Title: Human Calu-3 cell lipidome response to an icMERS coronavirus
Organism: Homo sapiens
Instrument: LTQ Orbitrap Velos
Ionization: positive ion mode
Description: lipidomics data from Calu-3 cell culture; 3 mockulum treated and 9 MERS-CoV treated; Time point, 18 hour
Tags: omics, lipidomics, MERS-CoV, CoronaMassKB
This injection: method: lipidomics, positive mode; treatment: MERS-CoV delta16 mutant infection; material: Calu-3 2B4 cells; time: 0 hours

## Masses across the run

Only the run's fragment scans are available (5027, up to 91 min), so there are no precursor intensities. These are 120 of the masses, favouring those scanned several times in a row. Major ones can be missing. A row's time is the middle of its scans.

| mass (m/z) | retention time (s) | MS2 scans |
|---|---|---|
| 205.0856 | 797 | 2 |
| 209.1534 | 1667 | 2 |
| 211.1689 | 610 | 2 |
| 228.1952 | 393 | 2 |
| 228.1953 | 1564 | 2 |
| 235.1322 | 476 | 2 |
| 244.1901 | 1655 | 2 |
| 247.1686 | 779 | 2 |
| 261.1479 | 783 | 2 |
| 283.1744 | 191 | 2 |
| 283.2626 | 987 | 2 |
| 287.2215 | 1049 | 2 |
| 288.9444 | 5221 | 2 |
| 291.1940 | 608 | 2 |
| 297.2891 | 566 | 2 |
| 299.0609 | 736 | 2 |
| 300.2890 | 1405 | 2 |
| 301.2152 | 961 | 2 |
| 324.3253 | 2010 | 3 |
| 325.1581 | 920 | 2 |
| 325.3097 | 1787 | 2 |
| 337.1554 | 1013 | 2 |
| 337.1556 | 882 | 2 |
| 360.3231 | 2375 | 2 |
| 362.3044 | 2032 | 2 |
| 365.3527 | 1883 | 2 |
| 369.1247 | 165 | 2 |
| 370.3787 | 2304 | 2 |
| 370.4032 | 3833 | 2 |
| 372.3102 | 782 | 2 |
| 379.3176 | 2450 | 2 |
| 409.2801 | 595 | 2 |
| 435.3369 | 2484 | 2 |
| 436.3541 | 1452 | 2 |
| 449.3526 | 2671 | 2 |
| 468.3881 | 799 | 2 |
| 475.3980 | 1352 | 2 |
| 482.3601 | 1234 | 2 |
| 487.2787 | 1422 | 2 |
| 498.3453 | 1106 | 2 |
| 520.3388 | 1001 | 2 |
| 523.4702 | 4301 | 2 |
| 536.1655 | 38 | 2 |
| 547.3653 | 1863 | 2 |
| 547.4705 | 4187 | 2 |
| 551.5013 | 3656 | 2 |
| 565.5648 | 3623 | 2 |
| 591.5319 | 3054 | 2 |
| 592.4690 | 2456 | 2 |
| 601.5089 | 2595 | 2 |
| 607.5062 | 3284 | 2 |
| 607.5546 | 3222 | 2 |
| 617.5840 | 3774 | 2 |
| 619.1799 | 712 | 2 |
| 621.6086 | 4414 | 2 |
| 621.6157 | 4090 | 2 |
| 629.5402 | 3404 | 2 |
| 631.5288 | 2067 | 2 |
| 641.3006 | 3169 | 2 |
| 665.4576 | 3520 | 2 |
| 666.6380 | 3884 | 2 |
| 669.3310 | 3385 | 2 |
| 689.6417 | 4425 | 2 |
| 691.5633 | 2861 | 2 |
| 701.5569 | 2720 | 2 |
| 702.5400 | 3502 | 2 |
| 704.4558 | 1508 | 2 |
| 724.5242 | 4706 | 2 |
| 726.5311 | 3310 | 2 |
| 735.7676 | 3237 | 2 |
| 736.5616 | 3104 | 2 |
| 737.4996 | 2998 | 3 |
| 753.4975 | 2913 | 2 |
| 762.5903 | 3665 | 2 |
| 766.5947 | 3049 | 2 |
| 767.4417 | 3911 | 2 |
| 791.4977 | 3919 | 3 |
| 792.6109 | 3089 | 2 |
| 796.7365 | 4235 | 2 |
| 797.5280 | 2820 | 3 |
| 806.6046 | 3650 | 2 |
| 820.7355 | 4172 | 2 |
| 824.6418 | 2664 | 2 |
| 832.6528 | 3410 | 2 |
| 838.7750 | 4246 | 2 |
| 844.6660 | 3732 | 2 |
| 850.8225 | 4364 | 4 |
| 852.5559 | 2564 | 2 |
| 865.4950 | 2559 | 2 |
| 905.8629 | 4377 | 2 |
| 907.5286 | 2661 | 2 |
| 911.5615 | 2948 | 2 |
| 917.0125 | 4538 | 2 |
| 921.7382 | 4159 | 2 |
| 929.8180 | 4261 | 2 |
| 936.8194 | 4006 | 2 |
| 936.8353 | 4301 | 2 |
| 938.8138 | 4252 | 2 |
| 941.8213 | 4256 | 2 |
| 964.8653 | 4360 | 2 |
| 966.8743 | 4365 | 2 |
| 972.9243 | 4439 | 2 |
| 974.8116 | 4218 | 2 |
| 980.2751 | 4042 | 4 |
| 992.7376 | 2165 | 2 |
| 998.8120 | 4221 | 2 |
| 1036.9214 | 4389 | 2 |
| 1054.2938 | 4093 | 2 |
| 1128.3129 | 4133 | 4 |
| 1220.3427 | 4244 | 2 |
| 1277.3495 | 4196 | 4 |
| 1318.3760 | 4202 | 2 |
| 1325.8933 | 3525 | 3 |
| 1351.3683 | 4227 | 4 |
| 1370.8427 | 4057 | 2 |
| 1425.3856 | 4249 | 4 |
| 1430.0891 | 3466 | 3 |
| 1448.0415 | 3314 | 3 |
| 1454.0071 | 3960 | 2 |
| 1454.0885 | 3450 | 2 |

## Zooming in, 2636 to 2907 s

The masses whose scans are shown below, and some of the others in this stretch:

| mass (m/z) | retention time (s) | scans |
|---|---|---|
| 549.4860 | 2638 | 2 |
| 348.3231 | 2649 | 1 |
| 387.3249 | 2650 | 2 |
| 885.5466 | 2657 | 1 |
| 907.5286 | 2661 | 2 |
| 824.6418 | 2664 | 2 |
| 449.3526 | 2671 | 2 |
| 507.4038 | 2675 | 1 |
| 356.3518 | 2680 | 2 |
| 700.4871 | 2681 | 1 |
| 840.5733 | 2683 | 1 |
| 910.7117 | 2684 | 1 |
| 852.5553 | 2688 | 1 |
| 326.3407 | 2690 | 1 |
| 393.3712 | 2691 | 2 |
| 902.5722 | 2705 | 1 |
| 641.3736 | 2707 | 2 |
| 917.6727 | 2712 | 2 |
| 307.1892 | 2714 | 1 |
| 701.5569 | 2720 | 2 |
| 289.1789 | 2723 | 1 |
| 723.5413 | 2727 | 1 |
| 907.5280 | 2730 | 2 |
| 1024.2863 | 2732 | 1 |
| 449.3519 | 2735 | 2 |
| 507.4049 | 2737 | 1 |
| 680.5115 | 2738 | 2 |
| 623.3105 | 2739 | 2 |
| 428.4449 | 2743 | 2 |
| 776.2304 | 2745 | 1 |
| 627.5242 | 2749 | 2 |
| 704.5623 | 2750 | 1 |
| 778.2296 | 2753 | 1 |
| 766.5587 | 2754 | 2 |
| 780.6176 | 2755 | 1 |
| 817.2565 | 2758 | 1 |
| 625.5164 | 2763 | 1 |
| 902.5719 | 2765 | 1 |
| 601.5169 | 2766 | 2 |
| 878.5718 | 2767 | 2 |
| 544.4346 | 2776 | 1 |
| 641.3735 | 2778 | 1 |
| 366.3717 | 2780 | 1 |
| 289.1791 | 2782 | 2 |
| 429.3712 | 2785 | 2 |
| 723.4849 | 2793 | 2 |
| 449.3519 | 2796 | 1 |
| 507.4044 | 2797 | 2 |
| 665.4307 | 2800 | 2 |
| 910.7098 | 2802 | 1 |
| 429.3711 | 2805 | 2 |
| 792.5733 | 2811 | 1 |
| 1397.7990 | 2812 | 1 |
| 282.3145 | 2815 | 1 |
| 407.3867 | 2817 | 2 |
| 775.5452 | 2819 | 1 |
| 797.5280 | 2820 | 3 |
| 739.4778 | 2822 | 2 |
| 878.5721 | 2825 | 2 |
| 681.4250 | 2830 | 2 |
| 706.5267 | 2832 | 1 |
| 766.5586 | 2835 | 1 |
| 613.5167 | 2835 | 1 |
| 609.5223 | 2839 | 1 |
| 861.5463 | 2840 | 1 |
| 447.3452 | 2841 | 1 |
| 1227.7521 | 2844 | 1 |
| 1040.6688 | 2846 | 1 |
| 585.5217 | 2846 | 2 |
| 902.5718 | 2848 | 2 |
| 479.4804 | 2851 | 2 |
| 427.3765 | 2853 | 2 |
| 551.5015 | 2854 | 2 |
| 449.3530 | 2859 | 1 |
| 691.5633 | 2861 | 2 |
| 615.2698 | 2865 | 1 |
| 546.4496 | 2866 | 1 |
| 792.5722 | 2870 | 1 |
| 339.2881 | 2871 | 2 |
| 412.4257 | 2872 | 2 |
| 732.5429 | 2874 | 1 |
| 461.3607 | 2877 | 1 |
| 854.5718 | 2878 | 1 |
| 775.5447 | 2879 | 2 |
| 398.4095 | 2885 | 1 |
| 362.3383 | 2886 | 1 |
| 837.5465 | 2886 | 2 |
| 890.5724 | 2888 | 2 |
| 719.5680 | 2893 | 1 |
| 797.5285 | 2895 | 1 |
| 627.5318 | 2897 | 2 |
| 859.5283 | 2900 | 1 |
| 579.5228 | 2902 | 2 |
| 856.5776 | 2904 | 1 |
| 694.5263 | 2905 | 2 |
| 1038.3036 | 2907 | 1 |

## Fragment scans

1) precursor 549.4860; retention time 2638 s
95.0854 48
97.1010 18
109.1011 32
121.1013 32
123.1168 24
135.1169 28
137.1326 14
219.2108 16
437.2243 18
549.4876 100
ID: Ion formula C35H65O4+; adduct and structure open. Likely class: Glycerolipids.
Peak formulas, by exact mass:
- m/z 95.0854 C7H11+
- m/z 97.1010 C7H13+
- m/z 109.1011 C8H13+
- m/z 121.1013 C9H13+
- m/z 123.1168 C9H15+
- m/z 135.1169 C10H15+
- m/z 137.1326 C10H17+
- m/z 219.2108 C16H27+
- m/z 549.4876 C35H65O4+ precursor

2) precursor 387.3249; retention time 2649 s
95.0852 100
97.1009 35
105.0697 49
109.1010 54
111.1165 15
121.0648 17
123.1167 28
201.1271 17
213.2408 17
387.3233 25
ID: Ion formula C26H43O2+; adduct and structure open.
Peak formulas, by exact mass:
- m/z 95.0852 C7H11+
- m/z 97.1009 C7H13+
- m/z 105.0697 C8H9+
- m/z 109.1010 C8H13+
- m/z 111.1165 C8H15+
- m/z 121.0648 C8H9O+
- m/z 123.1167 C9H15+
- m/z 201.1271 C14H17O+
- m/z 387.3233 C26H43O2+ precursor
Structure candidates for C26H42O2 [M+H]+, most likely first:
- 0.19 2-phenylethenyl octadecanoate, CCCCCCCCCCCCCCCCCC(=O)OC=Cc1ccccc1
- 0.81 not listed

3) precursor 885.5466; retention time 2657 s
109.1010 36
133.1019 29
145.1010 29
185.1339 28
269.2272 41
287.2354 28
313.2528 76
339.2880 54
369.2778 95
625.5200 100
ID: Likely the lipid PI 38:5 (C47H81O13P, [M+H]+).
Peak formulas, by exact mass:
- m/z 109.1010 C8H13+
- m/z 133.1019 C10H13+
- m/z 145.1010 C11H13+
- m/z 269.2272 C20H29+
- m/z 313.2528 C22H33O+
- m/z 339.2880 C21H39O3+

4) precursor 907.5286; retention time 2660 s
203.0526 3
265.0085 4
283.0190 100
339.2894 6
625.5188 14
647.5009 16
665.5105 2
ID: Elutes with scan 3, and together they fit one molecule, C47H81O13P, as [M+H]+ there and [M+Na]+ here. The ion is then C47H81NaO13P+.
Peak formulas, by exact mass:
- m/z 283.0190 C6H13NaO9P+
- m/z 339.2894 C21H39O3+

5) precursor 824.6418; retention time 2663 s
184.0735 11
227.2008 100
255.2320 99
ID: C44H90NO12+; most likely C44H86O12 as [M+NH4]+. No structure assigned. Likely class: Glycerolipids.
Peak formulas, by exact mass:
- m/z 227.2008 C14H27O2+
- m/z 255.2320 C16H31O2+
Structure candidates for C44H86O12 [M+NH4]+, most likely first:
- 0.23 CCCCCCCCCCCCCC(=O)OCCOCCOCCOCCOCCOCCOCCOCCOCCOC(=O)CCCCCCCCCCC (in silico)
- 0.77 not listed

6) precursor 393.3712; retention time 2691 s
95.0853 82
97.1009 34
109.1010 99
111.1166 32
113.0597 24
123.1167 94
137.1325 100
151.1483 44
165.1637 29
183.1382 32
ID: Tentative composition C26H49O2+.
Peak formulas, by exact mass:
- m/z 95.0853 C7H11+
- m/z 97.1009 C7H13+
- m/z 109.1010 C8H13+
- m/z 111.1166 C8H15+
- m/z 113.0597 C6H9O2+
- m/z 123.1167 C9H15+
- m/z 137.1325 C10H17+
- m/z 151.1483 C11H19+
- m/z 165.1637 C12H21+
- m/z 183.1382 C11H19O2+

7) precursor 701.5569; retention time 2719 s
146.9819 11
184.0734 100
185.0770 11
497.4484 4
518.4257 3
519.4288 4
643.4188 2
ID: [M+H]+ of SM 34:2;O2, C39H77N2O6P.
Peak formulas, by exact mass:
- m/z 184.0734 C5H15NO4P+
- m/z 519.4288 C28H60N2O4P+

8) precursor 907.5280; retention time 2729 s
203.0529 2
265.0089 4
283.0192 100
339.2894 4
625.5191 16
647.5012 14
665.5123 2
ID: C47H81NaO13P+; most likely C47H81O13P as [M+Na]+. No structure assigned. Likely class: Glycerophospholipids.
Peak formulas, by exact mass:
- m/z 283.0192 C6H13NaO9P+
- m/z 339.2894 C21H39O3+

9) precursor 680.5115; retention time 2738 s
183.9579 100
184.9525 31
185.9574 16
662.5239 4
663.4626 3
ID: Likely inorganic or metal-containing ion.

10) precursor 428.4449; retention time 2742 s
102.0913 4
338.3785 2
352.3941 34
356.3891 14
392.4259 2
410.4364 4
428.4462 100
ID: Ion formula C27H58NO2+; adduct and structure open.
Peak formulas, by exact mass:
- m/z 102.0913 C5H12NO+
- m/z 338.3785 C23H48N+ (C4H10O2 lost)
- m/z 352.3941 C24H50N+ (C3H8O2 lost)
- m/z 356.3891 C23H50NO+ (C4H8O lost)
- m/z 392.4259 C27H54N+ (2 H2O lost)
- m/z 410.4364 C27H56NO+ (H2O lost)
- m/z 428.4462 C27H58NO2+ precursor

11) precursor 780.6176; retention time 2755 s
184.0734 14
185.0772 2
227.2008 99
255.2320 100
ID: C42H86NO11+; most likely C42H82O11 as [M+NH4]+. No structure assigned. Likely class: Glycerolipids.
Peak formulas, by exact mass:
- m/z 227.2008 C14H27O2+
- m/z 255.2320 C16H31O2+
Structure candidates for C42H82O11 [M+NH4]+, most likely first:
- 0.21 CCCCCCCCCCCCCC(=O)OCCOCCOCCOCCOCCOCCOCCOCCOC(=O)CCCCCCCCCCC (in silico)
- 0.79 not listed

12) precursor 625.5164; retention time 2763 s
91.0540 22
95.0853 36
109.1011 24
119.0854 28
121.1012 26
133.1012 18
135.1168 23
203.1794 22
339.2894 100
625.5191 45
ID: C41H69O4+; most likely C41H70O5 as [M+H-H2O]+. No structure assigned. Likely class: Glycerolipids.
Peak formulas, by exact mass:
- m/z 91.0540 C7H7+
- m/z 95.0853 C7H11+
- m/z 109.1011 C8H13+
- m/z 119.0854 C9H11+
- m/z 121.1012 C9H13+
- m/z 133.1012 C10H13+
- m/z 135.1168 C10H15+
- m/z 203.1794 C15H23+
- m/z 339.2894 C21H39O3+
- m/z 625.5191 C41H69O4+ precursor

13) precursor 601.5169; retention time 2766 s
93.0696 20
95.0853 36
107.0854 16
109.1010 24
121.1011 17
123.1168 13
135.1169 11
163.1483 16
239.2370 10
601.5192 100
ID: C39H69O4+; most likely C39H70O5 as [M+H-H2O]+. No structure assigned. Likely class: Glycerolipids.
Peak formulas, by exact mass:
- m/z 93.0696 C7H9+
- m/z 95.0853 C7H11+
- m/z 107.0854 C8H11+
- m/z 109.1010 C8H13+
- m/z 121.1011 C9H13+
- m/z 123.1168 C9H15+
- m/z 135.1169 C10H15+
- m/z 163.1483 C12H19+
- m/z 239.2370 C16H31O+
- m/z 601.5192 C39H69O4+ precursor

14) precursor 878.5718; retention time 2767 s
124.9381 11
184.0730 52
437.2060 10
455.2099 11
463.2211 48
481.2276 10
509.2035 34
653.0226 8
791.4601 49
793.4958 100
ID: Fragments are those of a phosphatidylcholine. Mass fits PC 44:12, C52H80NO8P, as [M+H]+.
Peak formulas, by exact mass:
- m/z 184.0730 C5H15NO4P+
- m/z 455.2099 C29H29NO4+•
- m/z 793.4958 C51H70O5P+

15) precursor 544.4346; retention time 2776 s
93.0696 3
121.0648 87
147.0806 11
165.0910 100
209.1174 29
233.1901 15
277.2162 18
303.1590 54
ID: Ion formula C34H58NO4+; adduct and structure open.
Peak formulas, by exact mass:
- m/z 121.0648 C8H9O+
- m/z 147.0806 C10H11O+
- m/z 165.0910 C10H13O2+
- m/z 209.1174 C12H17O3+
- m/z 233.1901 C16H25O+
- m/z 277.2162 C18H29O2+
- m/z 303.1590 C18H23O4+

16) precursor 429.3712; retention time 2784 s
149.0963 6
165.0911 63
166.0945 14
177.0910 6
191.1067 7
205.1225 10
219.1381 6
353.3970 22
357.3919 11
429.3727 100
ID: Ion formula C29H49O2+; adduct and structure open. Likely class: Prenol lipids.
Peak formulas, by exact mass:
- m/z 149.0963 C10H13O+
- m/z 165.0911 C10H13O2+
- m/z 177.0910 C11H13O2+
- m/z 191.1067 C12H15O2+
- m/z 205.1225 C13H17O2+
- m/z 219.1381 C14H19O2+
- m/z 429.3727 C29H49O2+ precursor

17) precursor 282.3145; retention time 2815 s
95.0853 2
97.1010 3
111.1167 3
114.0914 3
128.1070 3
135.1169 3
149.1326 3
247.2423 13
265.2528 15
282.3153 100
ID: Small ions: 111.1167 C8H15+, 97.1010 C7H13+.

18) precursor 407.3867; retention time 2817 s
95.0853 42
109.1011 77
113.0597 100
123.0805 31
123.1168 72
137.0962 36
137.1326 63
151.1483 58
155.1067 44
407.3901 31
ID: Ion formula C27H51O2+; adduct and structure open.
Peak formulas, by exact mass:
- m/z 95.0853 C7H11+
- m/z 109.1011 C8H13+
- m/z 113.0597 C6H9O2+
- m/z 123.0805 C8H11O+
- m/z 123.1168 C9H15+
- m/z 137.0962 C9H13O+
- m/z 137.1326 C10H17+
- m/z 151.1483 C11H19+
- m/z 155.1067 C9H15O2+
- m/z 407.3901 C27H51O2+ precursor

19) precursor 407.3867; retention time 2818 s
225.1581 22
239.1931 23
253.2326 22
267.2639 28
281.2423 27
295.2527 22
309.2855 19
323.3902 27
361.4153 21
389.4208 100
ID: Ion formula C27H51O2+; adduct and structure open. A better scan would help confirm this. Much of the strong signal is not assigned to this ion.

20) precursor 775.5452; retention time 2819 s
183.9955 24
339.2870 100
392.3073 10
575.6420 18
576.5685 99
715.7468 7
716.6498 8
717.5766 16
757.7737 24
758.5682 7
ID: Tentative composition C42H80O10P+.

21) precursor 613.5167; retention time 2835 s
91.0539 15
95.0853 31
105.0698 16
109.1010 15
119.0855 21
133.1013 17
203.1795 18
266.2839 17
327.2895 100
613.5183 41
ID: Tentative composition C40H69O4+.
Peak formulas, by exact mass:
- m/z 91.0539 C7H7+
- m/z 95.0853 C7H11+
- m/z 105.0698 C8H9+
- m/z 109.1010 C8H13+
- m/z 119.0855 C9H11+
- m/z 133.1013 C10H13+
- m/z 203.1795 C15H23+
- m/z 327.2895 C20H39O3+
- m/z 613.5183 C40H69O4+ precursor

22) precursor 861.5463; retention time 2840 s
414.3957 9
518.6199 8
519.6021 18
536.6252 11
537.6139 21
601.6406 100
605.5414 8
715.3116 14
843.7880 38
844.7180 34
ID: Tentative composition C45H82O13P+. This ion alone may not settle the call. Much of the strong signal is not assigned to this ion.

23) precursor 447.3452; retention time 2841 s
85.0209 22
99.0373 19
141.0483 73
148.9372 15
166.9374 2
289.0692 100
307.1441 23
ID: Tentative composition C28H47O4+. A better scan would help confirm this. Much of the strong signal is not assigned to this ion.

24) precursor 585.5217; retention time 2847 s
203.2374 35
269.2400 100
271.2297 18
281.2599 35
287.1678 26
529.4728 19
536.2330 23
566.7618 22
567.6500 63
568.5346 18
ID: Tentative composition C39H69O3+. A better scan would help confirm this. Much of the strong signal is not assigned to this ion.

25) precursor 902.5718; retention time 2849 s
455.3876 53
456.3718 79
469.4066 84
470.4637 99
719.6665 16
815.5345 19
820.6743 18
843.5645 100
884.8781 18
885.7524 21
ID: Tentative composition C47H85NO13P+.
Peak formulas, by exact mass:
- m/z 455.3876 C31H51O2+
- m/z 469.4066 C32H53O2+
- m/z 843.5645 C45H82NO11P+•

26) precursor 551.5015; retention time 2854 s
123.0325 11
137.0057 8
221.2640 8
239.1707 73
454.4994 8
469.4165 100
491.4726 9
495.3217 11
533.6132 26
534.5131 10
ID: Tentative composition C35H67O4+. A better scan would help confirm this. Much of the strong signal is not assigned to this ion.

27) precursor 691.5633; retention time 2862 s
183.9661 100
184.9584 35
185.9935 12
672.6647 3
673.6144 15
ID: Likely inorganic or metal-containing ion. A better scan would help confirm this.

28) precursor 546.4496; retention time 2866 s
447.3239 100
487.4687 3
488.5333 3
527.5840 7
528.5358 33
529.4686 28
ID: Ion formula C34H60NO4+; adduct and structure open. A better scan would help confirm this. Much of the strong signal is not assigned to this ion.

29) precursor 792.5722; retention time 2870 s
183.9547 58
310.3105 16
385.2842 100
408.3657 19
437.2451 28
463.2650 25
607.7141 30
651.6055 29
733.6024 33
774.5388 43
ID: Tentative composition C42H83NO10P+. Likely class: Glycerophospholipids.
Peak formulas, by exact mass:
- m/z 310.3105 C20H40NO+
- m/z 463.2650 C19H44O10P+
- m/z 774.5388 C42H79O10P+•

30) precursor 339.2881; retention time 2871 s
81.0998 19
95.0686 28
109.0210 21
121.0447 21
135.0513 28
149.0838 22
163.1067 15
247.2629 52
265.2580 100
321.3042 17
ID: Tentative composition C21H39O3+. A better scan would help confirm this. Much of the strong signal is not assigned to this ion.

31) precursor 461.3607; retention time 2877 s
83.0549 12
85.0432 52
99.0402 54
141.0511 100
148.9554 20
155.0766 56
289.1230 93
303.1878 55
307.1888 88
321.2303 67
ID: Tentative composition C29H49O4+. This ion alone may not settle the call. Much of the strong signal is not assigned to this ion.

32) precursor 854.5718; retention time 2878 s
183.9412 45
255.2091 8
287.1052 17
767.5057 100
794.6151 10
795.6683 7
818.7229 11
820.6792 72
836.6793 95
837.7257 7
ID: Tentative composition C43H85NO13P+. This ion alone may not settle the call. Much of the strong signal is not assigned to this ion.

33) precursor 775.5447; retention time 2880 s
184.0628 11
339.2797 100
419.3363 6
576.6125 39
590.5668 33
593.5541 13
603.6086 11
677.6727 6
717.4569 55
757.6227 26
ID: Tentative composition C42H80O10P+. A better scan would help confirm this.

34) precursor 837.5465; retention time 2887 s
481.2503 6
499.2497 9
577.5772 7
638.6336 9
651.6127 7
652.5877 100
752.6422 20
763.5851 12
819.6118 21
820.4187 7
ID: Tentative composition C43H82O13P+. This ion alone may not settle the call.

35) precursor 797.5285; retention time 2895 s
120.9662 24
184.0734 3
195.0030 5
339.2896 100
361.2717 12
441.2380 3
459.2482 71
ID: Tentative composition C42H79NaO10P+.
Peak formulas, by exact mass:
- m/z 195.0030 C3H9NaO6P+
- m/z 339.2896 C21H39O3+
- m/z 361.2717 C21H38NaO3+
- m/z 459.2482 C21H41NaO7P+

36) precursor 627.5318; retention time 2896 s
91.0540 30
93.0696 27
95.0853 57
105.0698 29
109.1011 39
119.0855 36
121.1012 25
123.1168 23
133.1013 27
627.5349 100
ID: C41H71O4+; most likely C41H72O5 as [M+H-H2O]+. No structure assigned. Likely class: Glycerolipids.
Peak formulas, by exact mass:
- m/z 91.0540 C7H7+
- m/z 93.0696 C7H9+
- m/z 95.0853 C7H11+
- m/z 105.0698 C8H9+
- m/z 109.1011 C8H13+
- m/z 119.0855 C9H11+
- m/z 121.1012 C9H13+
- m/z 123.1168 C9H15+
- m/z 133.1013 C10H13+
- m/z 627.5349 C41H71O4+ precursor

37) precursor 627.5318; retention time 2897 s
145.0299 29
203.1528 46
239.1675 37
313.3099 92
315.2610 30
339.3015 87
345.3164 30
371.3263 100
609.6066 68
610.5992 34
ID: Ion formula C41H71O4+; adduct and structure open. A better scan would help confirm this. Much of the strong signal is not assigned to this ion.

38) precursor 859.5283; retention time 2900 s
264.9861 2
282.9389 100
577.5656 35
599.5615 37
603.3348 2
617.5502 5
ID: Tentative composition C43H81NaO13P+. A better scan would help confirm this. Much of the strong signal is not assigned to this ion.

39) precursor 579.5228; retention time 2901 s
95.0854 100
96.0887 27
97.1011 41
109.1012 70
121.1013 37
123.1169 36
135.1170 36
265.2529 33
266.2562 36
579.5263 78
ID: Small ions: 135.1170 C10H15+, 123.1169 C9H15+, 121.1013 C9H13+, 109.1012 C8H13+, 97.1011 C7H13+, 95.0854 C7H11+. Candidate ion formulas, none certain: C39H67N2O+, score 0.11.

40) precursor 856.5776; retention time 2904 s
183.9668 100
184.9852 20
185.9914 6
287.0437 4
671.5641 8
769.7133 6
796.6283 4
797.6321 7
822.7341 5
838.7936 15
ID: Tentative composition C43H85NO13P+. The selected precursor is its M+2 isotope peak.

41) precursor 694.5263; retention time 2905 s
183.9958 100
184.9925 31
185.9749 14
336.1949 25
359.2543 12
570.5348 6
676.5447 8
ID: Tentative composition C37H75NO8P+. The selected precursor is its M+2 isotope peak.

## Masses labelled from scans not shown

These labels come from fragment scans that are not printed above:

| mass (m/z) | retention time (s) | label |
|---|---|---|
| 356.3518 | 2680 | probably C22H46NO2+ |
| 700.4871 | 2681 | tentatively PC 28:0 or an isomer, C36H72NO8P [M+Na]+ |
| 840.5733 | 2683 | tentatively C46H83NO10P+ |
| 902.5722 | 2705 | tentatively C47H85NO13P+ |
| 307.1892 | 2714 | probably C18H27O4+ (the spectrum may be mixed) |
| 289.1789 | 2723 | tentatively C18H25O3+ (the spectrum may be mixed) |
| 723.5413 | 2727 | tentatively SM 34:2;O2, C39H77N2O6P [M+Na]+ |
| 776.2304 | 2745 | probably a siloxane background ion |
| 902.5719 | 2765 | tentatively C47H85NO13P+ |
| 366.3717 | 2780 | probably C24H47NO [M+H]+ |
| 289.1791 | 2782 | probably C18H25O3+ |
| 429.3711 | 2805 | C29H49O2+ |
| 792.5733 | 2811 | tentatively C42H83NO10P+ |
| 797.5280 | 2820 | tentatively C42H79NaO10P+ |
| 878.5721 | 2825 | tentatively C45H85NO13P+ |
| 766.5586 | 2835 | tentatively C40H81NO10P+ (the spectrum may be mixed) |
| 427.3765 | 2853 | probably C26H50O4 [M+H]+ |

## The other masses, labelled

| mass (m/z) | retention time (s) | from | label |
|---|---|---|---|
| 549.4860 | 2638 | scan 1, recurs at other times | C35H65O4+ (perhaps background, or a peak's tail) |
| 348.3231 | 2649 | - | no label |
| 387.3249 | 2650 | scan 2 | C26H43O2+ |
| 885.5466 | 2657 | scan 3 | likely PI 38:5, C47H81O13P [M+H]+ |
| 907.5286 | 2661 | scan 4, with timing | probably [M+Na]+ of the molecule that gives 885.5466 (likely PI 38:5) |
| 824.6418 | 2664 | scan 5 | probably C44H86O12 [M+NH4]+ |
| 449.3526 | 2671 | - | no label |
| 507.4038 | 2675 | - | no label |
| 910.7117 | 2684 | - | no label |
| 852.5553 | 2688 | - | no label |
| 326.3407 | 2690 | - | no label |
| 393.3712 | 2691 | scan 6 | tentatively C26H49O2+ |
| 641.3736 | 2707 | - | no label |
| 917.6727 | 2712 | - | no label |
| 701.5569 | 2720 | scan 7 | SM 34:2;O2, C39H77N2O6P [M+H]+ |
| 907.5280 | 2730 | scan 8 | probably C47H81O13P [M+Na]+ |
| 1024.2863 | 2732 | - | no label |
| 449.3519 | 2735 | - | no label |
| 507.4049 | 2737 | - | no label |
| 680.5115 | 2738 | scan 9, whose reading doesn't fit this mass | no label |
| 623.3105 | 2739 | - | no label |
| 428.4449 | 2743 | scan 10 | C27H58NO2+ |
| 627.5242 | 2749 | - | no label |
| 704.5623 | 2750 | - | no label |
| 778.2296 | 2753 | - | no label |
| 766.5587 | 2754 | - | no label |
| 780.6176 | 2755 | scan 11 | probably C42H82O11 [M+NH4]+ |
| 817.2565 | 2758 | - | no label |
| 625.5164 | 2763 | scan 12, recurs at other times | probably C41H70O5 [M+H-H2O]+ (perhaps background, or a peak's tail) |
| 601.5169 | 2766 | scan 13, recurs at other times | probably C39H70O5 [M+H-H2O]+ (perhaps background, or a peak's tail) |
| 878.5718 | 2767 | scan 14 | PC 44:12, C52H80NO8P [M+H]+ |
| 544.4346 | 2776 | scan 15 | C34H58NO4+ |
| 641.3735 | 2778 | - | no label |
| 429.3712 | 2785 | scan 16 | C29H49O2+ |
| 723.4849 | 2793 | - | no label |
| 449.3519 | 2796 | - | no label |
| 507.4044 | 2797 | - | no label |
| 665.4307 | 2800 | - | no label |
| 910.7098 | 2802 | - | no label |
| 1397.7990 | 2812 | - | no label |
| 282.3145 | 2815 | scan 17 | no label |
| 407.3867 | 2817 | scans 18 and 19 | C27H51O2+ |
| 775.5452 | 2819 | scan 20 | tentatively C42H80O10P+ |
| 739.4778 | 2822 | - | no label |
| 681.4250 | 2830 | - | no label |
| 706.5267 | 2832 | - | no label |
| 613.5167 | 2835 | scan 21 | tentatively C40H69O4+ |
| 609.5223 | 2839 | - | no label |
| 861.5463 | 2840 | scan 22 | tentatively C45H82O13P+ (the spectrum may be mixed) |
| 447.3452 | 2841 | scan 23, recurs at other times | tentatively C28H47O4+ (the spectrum may be mixed) (perhaps background, or a peak's tail) |
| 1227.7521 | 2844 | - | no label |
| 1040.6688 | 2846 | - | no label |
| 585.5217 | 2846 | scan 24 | tentatively C39H69O3+ (the spectrum may be mixed) |
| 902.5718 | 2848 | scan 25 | tentatively C47H85NO13P+ |
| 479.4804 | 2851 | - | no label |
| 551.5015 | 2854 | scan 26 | tentatively C35H67O4+ (the spectrum may be mixed) |
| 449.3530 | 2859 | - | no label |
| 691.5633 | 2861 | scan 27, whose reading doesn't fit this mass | no label |
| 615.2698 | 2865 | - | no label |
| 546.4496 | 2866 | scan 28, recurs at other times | probably C34H60NO4+ (the spectrum may be mixed) (perhaps background, or a peak's tail) |
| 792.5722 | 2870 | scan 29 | tentatively C42H83NO10P+ |
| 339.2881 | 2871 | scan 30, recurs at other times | tentatively C21H39O3+ (the spectrum may be mixed) (perhaps background, or a peak's tail) |
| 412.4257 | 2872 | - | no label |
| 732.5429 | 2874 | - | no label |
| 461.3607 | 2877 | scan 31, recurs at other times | tentatively C29H49O4+ (the spectrum may be mixed) (perhaps background, or a peak's tail) |
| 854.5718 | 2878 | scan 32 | tentatively C43H85NO13P+ (the spectrum may be mixed) |
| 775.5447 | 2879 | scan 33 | tentatively C42H80O10P+ |
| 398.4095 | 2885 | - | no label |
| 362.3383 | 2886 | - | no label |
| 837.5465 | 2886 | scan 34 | tentatively C43H82O13P+ |
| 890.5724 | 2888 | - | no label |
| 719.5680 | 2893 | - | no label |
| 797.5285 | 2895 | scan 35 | tentatively C42H79NaO10P+ |
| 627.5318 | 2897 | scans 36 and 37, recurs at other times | probably C41H72O5 [M+H-H2O]+ (perhaps background, or a peak's tail) |
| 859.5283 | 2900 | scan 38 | tentatively C43H81NaO13P+ (the spectrum may be mixed) |
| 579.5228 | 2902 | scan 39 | no label |
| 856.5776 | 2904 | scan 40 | perhaps an isotope peak of C43H85NO13P+ |
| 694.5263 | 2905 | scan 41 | perhaps an isotope peak of C37H75NO8P+ |
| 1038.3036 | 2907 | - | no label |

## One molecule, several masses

- At 2657 s, 2 masses probably come from one molecule, likely PI 38:5 (C47H81O13P): 885.5466 [M+H]+ and 907.5286 [M+Na]+.